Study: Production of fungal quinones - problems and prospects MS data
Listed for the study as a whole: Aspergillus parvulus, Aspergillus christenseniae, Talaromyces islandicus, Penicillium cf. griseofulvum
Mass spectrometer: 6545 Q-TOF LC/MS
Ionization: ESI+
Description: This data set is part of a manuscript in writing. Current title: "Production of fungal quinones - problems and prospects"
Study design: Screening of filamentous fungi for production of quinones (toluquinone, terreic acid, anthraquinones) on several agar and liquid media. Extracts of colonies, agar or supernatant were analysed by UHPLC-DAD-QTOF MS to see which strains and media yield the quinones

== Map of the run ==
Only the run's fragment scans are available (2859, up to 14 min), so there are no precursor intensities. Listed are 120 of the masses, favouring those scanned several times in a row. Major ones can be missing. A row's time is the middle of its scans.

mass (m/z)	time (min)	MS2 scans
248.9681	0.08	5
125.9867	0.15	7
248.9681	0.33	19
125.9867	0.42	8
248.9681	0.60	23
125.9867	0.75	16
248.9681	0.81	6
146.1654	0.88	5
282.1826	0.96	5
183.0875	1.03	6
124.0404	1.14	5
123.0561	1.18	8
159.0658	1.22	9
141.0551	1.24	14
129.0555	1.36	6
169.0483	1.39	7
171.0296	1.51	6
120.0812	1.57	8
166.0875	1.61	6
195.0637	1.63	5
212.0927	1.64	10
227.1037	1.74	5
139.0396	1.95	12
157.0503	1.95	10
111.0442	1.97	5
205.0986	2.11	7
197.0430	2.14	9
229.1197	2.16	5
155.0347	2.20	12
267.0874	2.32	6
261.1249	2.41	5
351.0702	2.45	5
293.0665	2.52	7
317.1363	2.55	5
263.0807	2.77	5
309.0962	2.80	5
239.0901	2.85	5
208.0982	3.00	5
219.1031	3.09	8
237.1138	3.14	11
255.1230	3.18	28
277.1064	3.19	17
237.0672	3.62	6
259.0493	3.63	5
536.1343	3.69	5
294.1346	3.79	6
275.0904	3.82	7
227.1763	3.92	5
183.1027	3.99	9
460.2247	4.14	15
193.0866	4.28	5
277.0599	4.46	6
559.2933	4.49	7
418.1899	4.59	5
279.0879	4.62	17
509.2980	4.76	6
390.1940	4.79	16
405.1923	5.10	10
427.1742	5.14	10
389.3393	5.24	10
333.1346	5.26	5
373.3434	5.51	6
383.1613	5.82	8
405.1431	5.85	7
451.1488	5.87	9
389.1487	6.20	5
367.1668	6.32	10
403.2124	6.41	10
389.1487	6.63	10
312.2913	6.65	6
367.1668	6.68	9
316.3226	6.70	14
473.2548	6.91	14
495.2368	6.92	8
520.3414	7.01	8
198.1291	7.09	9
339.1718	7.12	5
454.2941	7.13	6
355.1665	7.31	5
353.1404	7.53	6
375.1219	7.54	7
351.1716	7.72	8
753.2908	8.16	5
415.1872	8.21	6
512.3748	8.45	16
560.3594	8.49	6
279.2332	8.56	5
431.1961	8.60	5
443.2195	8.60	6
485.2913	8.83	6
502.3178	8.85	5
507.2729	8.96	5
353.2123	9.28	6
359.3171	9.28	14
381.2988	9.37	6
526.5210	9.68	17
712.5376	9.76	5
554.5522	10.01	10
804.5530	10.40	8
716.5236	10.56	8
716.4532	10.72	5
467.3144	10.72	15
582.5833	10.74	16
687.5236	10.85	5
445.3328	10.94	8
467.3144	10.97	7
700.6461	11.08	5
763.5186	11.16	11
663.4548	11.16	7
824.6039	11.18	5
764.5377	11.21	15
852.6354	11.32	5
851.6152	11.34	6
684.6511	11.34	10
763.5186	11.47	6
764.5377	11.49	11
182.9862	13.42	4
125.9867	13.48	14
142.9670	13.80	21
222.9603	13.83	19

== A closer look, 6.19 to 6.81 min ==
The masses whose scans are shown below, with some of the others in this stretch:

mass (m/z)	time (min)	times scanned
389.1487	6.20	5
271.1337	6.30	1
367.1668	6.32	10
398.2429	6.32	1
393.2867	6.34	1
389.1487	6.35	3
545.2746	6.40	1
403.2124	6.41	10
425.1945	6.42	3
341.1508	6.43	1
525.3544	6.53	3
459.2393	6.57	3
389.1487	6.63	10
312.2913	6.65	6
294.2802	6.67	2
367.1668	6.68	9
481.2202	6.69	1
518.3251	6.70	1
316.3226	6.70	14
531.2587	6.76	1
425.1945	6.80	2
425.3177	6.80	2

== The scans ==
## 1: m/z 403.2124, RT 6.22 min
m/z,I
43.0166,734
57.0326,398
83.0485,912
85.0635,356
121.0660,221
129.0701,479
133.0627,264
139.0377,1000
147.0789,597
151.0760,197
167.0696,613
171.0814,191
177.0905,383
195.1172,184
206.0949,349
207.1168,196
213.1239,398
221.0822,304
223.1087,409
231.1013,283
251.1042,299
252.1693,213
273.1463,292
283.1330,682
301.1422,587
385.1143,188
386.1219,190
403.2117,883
Ion C23H31O6+, likely [M+H]+ of C23H30O6; structure open. Estimated probability 1.00.
Assigned peaks:
- 403.2117 = C23H31O6+ precursor
- 301.1422 = C18H21O4+
- 283.1330 = C18H19O3+
- 273.1463 = C17H21O3+
- 252.1693 = C15H24O3+•
- 231.1013 = C14H15O3+
- 207.1168 = C16H15+
- 195.1172 = C15H15+
- 177.0905 = C11H13O2+
- 167.0696 = C9H11O3+
- 151.0760 = C9H11O2+
- 147.0789 = C10H11O+
- 139.0377 = C7H7O3+
- 129.0701 = C10H9+
- 85.0635 = C5H9O+
- 83.0485 = C5H7O+
- 57.0326 = C3H5O+
- 43.0166 = C2H3O+

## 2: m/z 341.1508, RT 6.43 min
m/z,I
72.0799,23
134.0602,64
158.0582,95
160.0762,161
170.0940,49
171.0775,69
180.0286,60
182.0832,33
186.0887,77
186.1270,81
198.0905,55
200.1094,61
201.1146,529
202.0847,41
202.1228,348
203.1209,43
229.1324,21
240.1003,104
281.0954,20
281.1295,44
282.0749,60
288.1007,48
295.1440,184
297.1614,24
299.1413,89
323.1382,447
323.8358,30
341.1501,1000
Ion C19H21N2O4+, likely [M+H]+ of C19H20N2O4; structure open. Estimated probability 0.94.
Assigned peaks:
- 341.1501 = C19H21N2O4+ precursor
- 323.1382 = C19H19N2O3+
- 295.1440 = C18H19N2O2+
- 288.1007 = C19H14NO2+
- 282.0749 = C16H12NO4+
- 281.1295 = C17H17N2O2+
- 240.1003 = C15H14NO2+
- 202.1228 = C13H16NO+
- 202.0847 = C12H12NO2+
- 201.1146 = C13H15NO+•
- 198.0905 = C13H12NO+
- 186.1270 = C13H16N+
- 180.0286 = C8H6NO4+
- 160.0762 = C10H10NO+
- 134.0602 = C8H8NO+
- 72.0799 = C4H10N+
Ranked candidates for C19H20N2O4 [M+H]+:
- CC(=O)C1=C(O)C2C3C(=O)c4c(N)cccc4CC3C(C)(C)N2C1=O (in silico), p=22%
- not listed, p=78%

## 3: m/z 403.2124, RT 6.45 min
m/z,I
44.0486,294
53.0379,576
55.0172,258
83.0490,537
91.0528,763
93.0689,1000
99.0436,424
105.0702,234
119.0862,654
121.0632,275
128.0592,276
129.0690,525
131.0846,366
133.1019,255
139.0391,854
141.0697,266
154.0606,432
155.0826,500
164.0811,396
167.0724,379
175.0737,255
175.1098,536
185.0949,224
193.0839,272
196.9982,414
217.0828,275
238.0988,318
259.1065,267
Tentative composition C23H31O6+. Estimated probability 0.57.
Assigned peaks:
- 238.0988 = C16H14O2+•
- 193.0839 = C11H13O3+
- 185.0949 = C13H13O+
- 175.1098 = C12H15O+
- 175.0737 = C11H11O2+
- 141.0697 = C11H9+
- 139.0391 = C7H7O3+
- 133.1019 = C10H13+
- 131.0846 = C10H11+
- 129.0690 = C10H9+
- 121.0632 = C8H9O+
- 119.0862 = C9H11+
- 105.0702 = C8H9+
- 99.0436 = C5H7O2+
- 93.0689 = C7H9+
- 91.0528 = C7H7+
- 83.0490 = C5H7O+
- 55.0172 = C3H3O+
- 53.0379 = C4H5+

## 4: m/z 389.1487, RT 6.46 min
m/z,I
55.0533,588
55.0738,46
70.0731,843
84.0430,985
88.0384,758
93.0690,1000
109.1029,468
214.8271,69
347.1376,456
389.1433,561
Ion C21H22N2NaO4+, likely [M+Na]+ of C21H22N2O4; structure open. Another ion of the same compound would help confirm this. Estimated probability 0.72.
Assigned peaks:
- 389.1433 = C21H22N2NaO4+ precursor
- 93.0690 = C7H9+
- 88.0384 = C3H6NO2+
- 55.0533 = C4H7+

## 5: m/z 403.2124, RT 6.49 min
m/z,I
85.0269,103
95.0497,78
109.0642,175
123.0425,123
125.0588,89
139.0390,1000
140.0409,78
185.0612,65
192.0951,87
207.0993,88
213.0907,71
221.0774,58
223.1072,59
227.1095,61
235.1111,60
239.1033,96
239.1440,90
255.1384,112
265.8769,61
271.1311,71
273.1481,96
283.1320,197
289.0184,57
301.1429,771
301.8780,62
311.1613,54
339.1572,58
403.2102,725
Ion C23H31O6+, likely [M+H]+ of C23H30O6; structure open. Estimated probability 0.88.
Assigned peaks:
- 403.2102 = C23H31O6+ precursor
- 339.1572 = C21H23O4+
- 311.1613 = C20H23O3+
- 301.1429 = C18H21O4+
- 283.1320 = C18H19O3+
- 273.1481 = C17H21O3+
- 271.1311 = C17H19O3+
- 255.1384 = C17H19O2+
- 239.1440 = C17H19O+
- 213.0907 = C14H13O2+
- 207.0993 = C12H15O3+
- 139.0390 = C7H7O3+
- 125.0588 = C7H9O2+
- 123.0425 = C7H7O2+
- 109.0642 = C7H9O+
- 95.0497 = C6H7O+
- 85.0269 = C4H5O2+

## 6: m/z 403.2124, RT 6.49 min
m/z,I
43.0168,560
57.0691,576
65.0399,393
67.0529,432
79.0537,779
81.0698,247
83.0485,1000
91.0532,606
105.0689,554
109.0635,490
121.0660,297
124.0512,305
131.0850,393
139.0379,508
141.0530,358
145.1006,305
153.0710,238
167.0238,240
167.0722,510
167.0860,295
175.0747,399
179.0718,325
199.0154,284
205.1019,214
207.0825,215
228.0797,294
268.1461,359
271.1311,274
Likely Citreoviridin, COc1cc(=O)oc(C=CC=CC=CC(C)=CC2(C)OC(C)C(C)(O)C2O)c1C or a close isomer (C23H30O6, [M+H]+). Estimated probability 0.82.
Assigned peaks:
- 271.1311 = C17H19O3+
- 268.1461 = C18H20O2+•
- 205.1019 = C16H13+
- 175.0747 = C11H11O2+
- 167.0860 = C13H11+
- 145.1006 = C11H13+
- 141.0530 = C7H9O3+
- 139.0379 = C7H7O3+
- 131.0850 = C10H11+
- 124.0512 = C7H8O2+•
- 109.0635 = C7H9O+
- 105.0689 = C8H9+
- 91.0532 = C7H7+
- 83.0485 = C5H7O+
- 81.0698 = C6H9+
- 79.0537 = C6H7+
- 67.0529 = C5H7+
- 57.0691 = C4H9+
- 43.0168 = C2H3O+
Ranked candidates for C23H30O6 [M+H]+:
- Citreoviridin, COc1cc(=O)oc(C=CC=CC=CC(C)=CC2(C)OC(C)C(C)(O)C2O)c1C, p=48%
- Citreoviridin 1b, COc1cc(C=CC=CC=CC(C)=CC2(C)OC(C)C(C)(O)C2O)oc(=O)c1C, p=15%
- COc1cc(=O)oc(C2(C)OC2C(C)=CC(C)=CC2(C)OC(C)C3(C)OC23)c1C, p=14%
- not listed, p=23%

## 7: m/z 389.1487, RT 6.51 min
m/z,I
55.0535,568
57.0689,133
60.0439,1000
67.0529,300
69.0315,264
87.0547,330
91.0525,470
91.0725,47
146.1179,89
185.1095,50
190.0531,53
Ion C21H22N2NaO4+, likely [M+Na]+ of C21H22N2O4; structure open. Another ion of the same compound would help confirm this. Estimated probability 0.72.
Assigned peaks:
- 146.1179 = C7H16NO2+
- 87.0547 = C3H7N2O+
- 69.0315 = C2H6NaO+
- 67.0529 = C5H7+
- 60.0439 = C2H6NO+
- 57.0689 = C4H9+
- 55.0535 = C4H7+

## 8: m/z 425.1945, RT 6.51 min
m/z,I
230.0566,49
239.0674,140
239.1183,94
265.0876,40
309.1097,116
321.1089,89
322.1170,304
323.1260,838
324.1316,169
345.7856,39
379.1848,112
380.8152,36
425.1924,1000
Appears at about the same time as scan 6, and together they fit one molecule, C23H30O6, as [M+H]+ there and [M+Na]+ here. The ion is then C23H30NaO6+.
Assigned peaks:
- 425.1924 = C23H30NaO6+ precursor
- 379.1848 = C22H28NaO4+
- 309.1097 = C17H18NaO4+
- 239.0674 = C13H12NaO3+

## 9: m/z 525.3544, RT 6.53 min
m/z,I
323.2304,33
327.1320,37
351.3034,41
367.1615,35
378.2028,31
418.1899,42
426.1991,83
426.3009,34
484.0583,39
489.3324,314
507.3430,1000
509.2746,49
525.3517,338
Tentative composition C28H49N2O7+. Estimated probability 0.51.
Assigned peaks:
- 525.3517 = C28H49N2O7+ precursor
- 507.3430 = C28H47N2O6+
- 489.3324 = C28H45N2O5+
- 351.3034 = C26H39+

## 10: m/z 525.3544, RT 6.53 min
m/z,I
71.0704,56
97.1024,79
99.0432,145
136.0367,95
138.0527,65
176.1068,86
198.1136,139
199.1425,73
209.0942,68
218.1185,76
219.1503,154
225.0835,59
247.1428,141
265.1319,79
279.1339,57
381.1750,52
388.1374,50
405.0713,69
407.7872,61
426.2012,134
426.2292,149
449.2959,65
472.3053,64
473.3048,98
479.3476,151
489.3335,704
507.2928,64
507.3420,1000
Tentative composition C28H49N2O7+. Estimated probability 0.55.
Assigned peaks:
- 507.3420 = C28H47N2O6+
- 489.3335 = C28H45N2O5+
- 479.3476 = C27H47N2O5+
- 472.3053 = C28H42NO5+
- 279.1339 = C14H19N2O4+
- 265.1319 = C17H17N2O+
- 247.1428 = C14H19N2O2+
- 218.1185 = C13H16NO2+
- 209.0942 = C15H13O+
- 199.1425 = C10H19N2O2+
- 198.1136 = C13H14N2+•
- 176.1068 = C11H14NO+
- 99.0432 = C5H7O2+

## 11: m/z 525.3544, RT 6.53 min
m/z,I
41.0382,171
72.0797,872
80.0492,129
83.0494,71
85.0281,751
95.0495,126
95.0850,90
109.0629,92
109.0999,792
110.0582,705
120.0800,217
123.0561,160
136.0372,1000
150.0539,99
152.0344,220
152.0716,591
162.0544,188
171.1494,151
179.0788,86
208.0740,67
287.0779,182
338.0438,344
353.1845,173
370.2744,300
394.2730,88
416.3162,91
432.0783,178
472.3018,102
Fragments with one fitting formula: 171.1494 C9H19N2O+, 120.0800 C8H10N+, 95.0850 C7H11+, 95.0495 C6H7O+, 85.0281 C4H5O2+, 80.0492 C5H6N+, 72.0797 C4H10N+, 41.0382 C3H5+. Possible markers: 120.0800 (phenylalanine immonium).

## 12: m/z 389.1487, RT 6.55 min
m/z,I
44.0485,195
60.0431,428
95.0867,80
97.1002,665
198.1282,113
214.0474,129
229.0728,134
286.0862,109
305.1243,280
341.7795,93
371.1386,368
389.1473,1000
Ion C21H22N2NaO4+, likely [M+Na]+ of C21H22N2O4; structure open. Another ion of the same compound would help confirm this. Estimated probability 0.91.
Assigned peaks:
- 389.1473 = C21H22N2NaO4+ precursor
- 305.1243 = C17H18N2NaO2+
- 286.0862 = C19H12NO2+
- 229.0728 = C14H10N2Na+
- 214.0474 = C10H9NNaO3+
- 198.1282 = C14H16N+
- 97.1002 = C7H13+
- 60.0431 = C2H6NO+
- 44.0485 = C2H6N+

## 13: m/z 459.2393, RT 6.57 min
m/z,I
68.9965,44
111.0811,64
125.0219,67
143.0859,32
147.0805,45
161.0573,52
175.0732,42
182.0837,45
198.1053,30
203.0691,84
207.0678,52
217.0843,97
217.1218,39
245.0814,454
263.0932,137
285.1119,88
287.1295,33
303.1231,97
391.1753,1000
Ion C26H35O7+, likely [M+H]+ of C26H34O7; structure open. Estimated probability 0.81.
Assigned peaks:
- 391.1753 = C21H27O7+
- 303.1231 = C17H19O5+
- 285.1119 = C17H17O4+
- 245.0814 = C14H13O4+
- 217.0843 = C13H13O3+
- 203.0691 = C12H11O3+
- 147.0805 = C10H11O+
- 125.0219 = C6H5O3+
- 111.0811 = C7H11O+
- 68.9965 = C3HO2+
Ranked candidates for C26H34O7 [M+H]+:
- CC(C)=CCOc1cc(=O)oc(C=CC=CC=CC2OC3OC(C)C(C)(O)C3(C)C2O)c1C (in silico), p=12%
- CCC1OC2OC(C=CC=CC=Cc3cc(OCC=C(C)C)cc(=O)o3)C(O)C2(C)C1(C)O, p=6%
- not listed, p=82%

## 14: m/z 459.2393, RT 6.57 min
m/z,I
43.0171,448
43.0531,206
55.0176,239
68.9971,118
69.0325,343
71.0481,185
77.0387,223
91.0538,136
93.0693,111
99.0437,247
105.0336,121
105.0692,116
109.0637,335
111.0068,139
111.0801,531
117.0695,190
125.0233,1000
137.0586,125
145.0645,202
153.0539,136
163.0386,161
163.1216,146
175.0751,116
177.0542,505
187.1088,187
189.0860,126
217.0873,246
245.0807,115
Tentative composition C26H35O7+. Estimated probability 0.72.
Assigned peaks:
- 245.0807 = C14H13O4+
- 177.0542 = C10H9O3+
- 175.0751 = C11H11O2+
- 163.0386 = C9H7O3+
- 153.0539 = C8H9O3+
- 145.0645 = C10H9O+
- 137.0586 = C8H9O2+
- 125.0233 = C6H5O3+
- 117.0695 = C9H9+
- 111.0801 = C7H11O+
- 111.0068 = C5H3O3+
- 109.0637 = C7H9O+
- 105.0692 = C8H9+
- 105.0336 = C7H5O+
- 99.0437 = C5H7O2+
- 93.0693 = C7H9+
- 91.0538 = C7H7+
- 77.0387 = C6H5+
- 71.0481 = C4H7O+
- 69.0325 = C4H5O+
- 68.9971 = C3HO2+
- 55.0176 = C3H3O+
- 43.0531 = C3H7+
- 43.0171 = C2H3O+
Ranked candidates for C26H34O7 [M+H]+:
- Fumagillin, COC1C(OC(=O)C=CC=CC=CC=CC(=O)O)CCC2(CO2)C1C1(C)OC1CC=C(C)C, p=26%
- not listed, p=74%

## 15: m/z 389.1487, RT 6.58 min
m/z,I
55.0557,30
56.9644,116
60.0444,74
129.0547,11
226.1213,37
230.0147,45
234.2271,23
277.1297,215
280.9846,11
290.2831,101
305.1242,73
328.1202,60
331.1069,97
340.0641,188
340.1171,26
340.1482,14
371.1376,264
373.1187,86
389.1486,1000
Tentative composition C21H22N2NaO4+. Another ion of the same compound would help confirm this.

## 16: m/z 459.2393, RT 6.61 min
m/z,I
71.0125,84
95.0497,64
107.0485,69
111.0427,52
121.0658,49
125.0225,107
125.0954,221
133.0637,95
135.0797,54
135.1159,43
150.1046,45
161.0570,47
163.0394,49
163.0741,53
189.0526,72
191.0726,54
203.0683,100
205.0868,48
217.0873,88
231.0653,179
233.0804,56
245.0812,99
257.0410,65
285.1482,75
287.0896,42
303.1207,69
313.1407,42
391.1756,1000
Tentative composition C26H35O7+. Estimated probability 0.66.
Assigned peaks:
- 391.1756 = C21H27O7+
- 313.1407 = C19H21O4+
- 303.1207 = C17H19O5+
- 287.0896 = C16H15O5+
- 285.1482 = C18H21O3+
- 245.0812 = C14H13O4+
- 233.0804 = C13H13O4+
- 231.0653 = C13H11O4+
- 205.0868 = C12H13O3+
- 203.0683 = C12H11O3+
- 189.0526 = C11H9O3+
- 163.0741 = C10H11O2+
- 163.0394 = C9H7O3+
- 135.1159 = C10H15+
- 135.0797 = C9H11O+
- 133.0637 = C9H9O+
- 125.0954 = C8H13O+
- 125.0225 = C6H5O3+
- 111.0427 = C6H7O2+
- 107.0485 = C7H7O+
- 95.0497 = C6H7O+
- 71.0125 = C3H3O2+
Ranked candidates for C26H34O7 [M+H]+:
- Fumagillin, COC1C(OC(=O)C=CC=CC=CC=CC(=O)O)CCC2(CO2)C1C1(C)OC1CC=C(C)C, p=26%
- not listed, p=74%

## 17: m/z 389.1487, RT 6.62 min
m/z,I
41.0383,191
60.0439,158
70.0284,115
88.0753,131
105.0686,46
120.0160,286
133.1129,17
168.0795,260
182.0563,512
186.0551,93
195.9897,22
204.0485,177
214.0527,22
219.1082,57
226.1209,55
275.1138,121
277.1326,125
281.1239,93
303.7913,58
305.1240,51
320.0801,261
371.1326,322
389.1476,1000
Ion C21H22N2NaO4+, likely [M+Na]+ of C21H22N2O4; structure open. Another ion of the same compound would help confirm this. Estimated probability 0.87.
Assigned peaks:
- 389.1476 = C21H22N2NaO4+ precursor
- 371.1326 = C21H20N2NaO3+
- 305.1240 = C17H18N2NaO2+
- 281.1239 = C15H18N2NaO2+
- 277.1326 = C18H17N2O+
- 275.1138 = C16H16N2NaO+
- 219.1082 = C10H16N2NaO2+
- 204.0485 = C8H9N2NaO3+•
- 186.0551 = C11H8NO2+
- 182.0563 = C10H9NNaO+
- 168.0795 = C12H10N+
- 105.0686 = C8H9+
- 88.0753 = C4H10NO+
- 70.0284 = C3H4NO+
- 60.0439 = C2H6NO+
- 41.0383 = C3H5+

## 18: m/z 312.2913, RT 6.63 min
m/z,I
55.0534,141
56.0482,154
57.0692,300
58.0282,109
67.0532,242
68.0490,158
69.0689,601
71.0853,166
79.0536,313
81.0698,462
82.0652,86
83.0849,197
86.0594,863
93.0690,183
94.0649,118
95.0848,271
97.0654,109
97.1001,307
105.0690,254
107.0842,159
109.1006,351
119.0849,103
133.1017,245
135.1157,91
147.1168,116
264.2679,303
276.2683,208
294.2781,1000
A weak lead: SPB 19:2;O2, C19H37NO2, [M+H]+. Estimated probability 0.87.
Assigned peaks:
- 294.2781 = C19H36NO+
- 276.2683 = C19H34N+
- 264.2679 = C18H34N+
- 147.1168 = C11H15+
- 135.1157 = C10H15+
- 133.1017 = C10H13+
- 119.0849 = C9H11+
- 109.1006 = C8H13+
- 107.0842 = C8H11+
- 105.0690 = C8H9+
- 97.1001 = C7H13+
- 97.0654 = C6H9O+
- 95.0848 = C7H11+
- 94.0649 = C6H8N+
- 93.0690 = C7H9+
- 86.0594 = C4H8NO+
- 83.0849 = C6H11+
- 82.0652 = C5H8N+
- 81.0698 = C6H9+
- 79.0536 = C6H7+
- 71.0853 = C5H11+
- 69.0689 = C5H9+
- 68.0490 = C4H6N+
- 67.0532 = C5H7+
- 58.0282 = C2H4NO+
- 57.0692 = C4H9+
- 56.0482 = C3H6N+
- 55.0534 = C4H7+

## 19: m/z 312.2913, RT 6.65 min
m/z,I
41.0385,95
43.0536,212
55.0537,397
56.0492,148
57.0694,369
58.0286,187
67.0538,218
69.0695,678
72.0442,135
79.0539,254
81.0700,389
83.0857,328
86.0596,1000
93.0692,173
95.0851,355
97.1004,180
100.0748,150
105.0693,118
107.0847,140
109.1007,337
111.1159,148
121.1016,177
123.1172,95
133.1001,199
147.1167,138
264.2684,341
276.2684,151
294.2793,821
A weak lead: SPB 19:2;O2, C19H37NO2, [M+H]+. Estimated probability 0.87.
Assigned peaks:
- 294.2793 = C19H36NO+
- 276.2684 = C19H34N+
- 264.2684 = C18H34N+
- 147.1167 = C11H15+
- 133.1001 = C10H13+
- 123.1172 = C9H15+
- 121.1016 = C9H13+
- 111.1159 = C8H15+
- 109.1007 = C8H13+
- 107.0847 = C8H11+
- 105.0693 = C8H9+
- 100.0748 = C5H10NO+
- 97.1004 = C7H13+
- 95.0851 = C7H11+
- 93.0692 = C7H9+
- 86.0596 = C4H8NO+
- 83.0857 = C6H11+
- 81.0700 = C6H9+
- 79.0539 = C6H7+
- 72.0442 = C3H6NO+
- 69.0695 = C5H9+
- 67.0538 = C5H7+
- 58.0286 = C2H4NO+
- 57.0694 = C4H9+
- 56.0492 = C3H6N+
- 55.0537 = C4H7+
- 43.0536 = C3H7+
- 41.0385 = C3H5+

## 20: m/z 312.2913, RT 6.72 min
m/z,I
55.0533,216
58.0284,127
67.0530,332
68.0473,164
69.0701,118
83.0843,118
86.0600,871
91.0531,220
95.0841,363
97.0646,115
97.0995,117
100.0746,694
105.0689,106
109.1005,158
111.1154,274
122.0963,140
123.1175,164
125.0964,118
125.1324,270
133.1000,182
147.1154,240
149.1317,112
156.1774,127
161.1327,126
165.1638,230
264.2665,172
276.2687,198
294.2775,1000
A weak lead: SPB 19:2;O2, C19H37NO2, [M+H]+. Estimated probability 0.83.
Assigned peaks:
- 294.2775 = C19H36NO+
- 276.2687 = C19H34N+
- 264.2665 = C18H34N+
- 165.1638 = C12H21+
- 161.1327 = C12H17+
- 149.1317 = C11H17+
- 147.1154 = C11H15+
- 133.1000 = C10H13+
- 125.1324 = C9H17+
- 125.0964 = C8H13O+
- 123.1175 = C9H15+
- 122.0963 = C8H12N+
- 111.1154 = C8H15+
- 109.1005 = C8H13+
- 105.0689 = C8H9+
- 100.0746 = C5H10NO+
- 97.0646 = C6H9O+
- 95.0841 = C7H11+
- 91.0531 = C7H7+
- 86.0600 = C4H8NO+
- 83.0843 = C6H11+
- 69.0701 = C5H9+
- 67.0530 = C5H7+
- 58.0284 = C2H4NO+
- 55.0533 = C4H7+

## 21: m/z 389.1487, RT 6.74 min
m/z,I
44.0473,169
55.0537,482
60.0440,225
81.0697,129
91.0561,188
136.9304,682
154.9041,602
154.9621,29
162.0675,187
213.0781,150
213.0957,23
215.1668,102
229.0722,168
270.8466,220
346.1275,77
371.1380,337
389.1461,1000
The ion is C21H22N2NaO4+. Another ion of the same compound would help confirm this.

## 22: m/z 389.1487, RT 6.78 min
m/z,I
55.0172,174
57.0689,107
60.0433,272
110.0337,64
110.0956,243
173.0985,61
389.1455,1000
Tentative composition C21H22N2NaO4+. Another ion of the same compound would help confirm this. Estimated probability 0.75.
Assigned peaks:
- 389.1455 = C21H22N2NaO4+ precursor
- 110.0956 = C7H12N+
- 60.0433 = C2H6NO+
- 57.0689 = C4H9+
- 55.0172 = C3H3O+

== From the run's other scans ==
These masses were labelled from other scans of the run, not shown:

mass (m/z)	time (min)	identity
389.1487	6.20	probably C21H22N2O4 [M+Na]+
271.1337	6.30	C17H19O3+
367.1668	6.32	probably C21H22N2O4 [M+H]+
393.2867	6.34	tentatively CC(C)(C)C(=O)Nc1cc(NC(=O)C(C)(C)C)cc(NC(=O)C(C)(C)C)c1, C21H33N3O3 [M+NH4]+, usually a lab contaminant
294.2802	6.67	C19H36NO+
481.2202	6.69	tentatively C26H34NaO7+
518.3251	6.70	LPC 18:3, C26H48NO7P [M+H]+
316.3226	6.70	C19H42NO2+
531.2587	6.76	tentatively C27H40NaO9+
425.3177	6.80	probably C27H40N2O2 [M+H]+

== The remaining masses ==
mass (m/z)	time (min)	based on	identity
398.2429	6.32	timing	probably [M+Na]+ of the molecule that gives 393.2867 (C21H33N3O3), usually a lab contaminant
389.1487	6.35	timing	probably [M+Na]+ of the molecule that gives 367.1668 (C21H22N2O4)
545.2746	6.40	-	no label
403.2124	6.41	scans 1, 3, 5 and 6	likely Citreoviridin or an isomer, C23H30O6 [M+H]+
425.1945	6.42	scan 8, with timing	probably [M+Na]+ of the molecule that gives 403.2124 (likely Citreoviridin or an isomer)
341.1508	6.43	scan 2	probably C19H20N2O4 [M+H]+
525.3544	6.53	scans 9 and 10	tentatively C28H49N2O7+
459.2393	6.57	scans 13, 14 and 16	probably C26H34O7 [M+H]+
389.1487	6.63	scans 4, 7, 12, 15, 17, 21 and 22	probably C21H22N2O4 [M+Na]+
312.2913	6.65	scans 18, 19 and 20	tentatively SPB 19:2;O2, C19H37NO2 [M+H]+
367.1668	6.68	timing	probably [M+H]+ of the molecule that gives 389.1487 (C21H22N2O4)
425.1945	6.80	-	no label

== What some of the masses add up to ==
- At 6.32 min, 2 masses probably come from one molecule, C21H22N2O4: 367.1668 [M+H]+ and 389.1487 [M+Na]+.
- At 6.34 min, 2 masses probably come from one molecule, tentatively CC(C)(C)C(=O)Nc1cc(NC(=O)C(C)(C)C)cc(NC(=O)C(C)(C)C)c1 (C21H33N3O3), usually a lab contaminant: 393.2867 [M+NH4]+ and 398.2429 [M+Na]+.
- At 6.41 min, 2 masses probably come from one molecule, likely Citreoviridin or an isomer (C23H30O6): 403.2124 [M+H]+ and 425.1945 [M+Na]+.
- At 6.63 min, 2 masses probably come from one molecule, C21H22N2O4: 389.1487 [M+Na]+ and 367.1668 [M+H]+.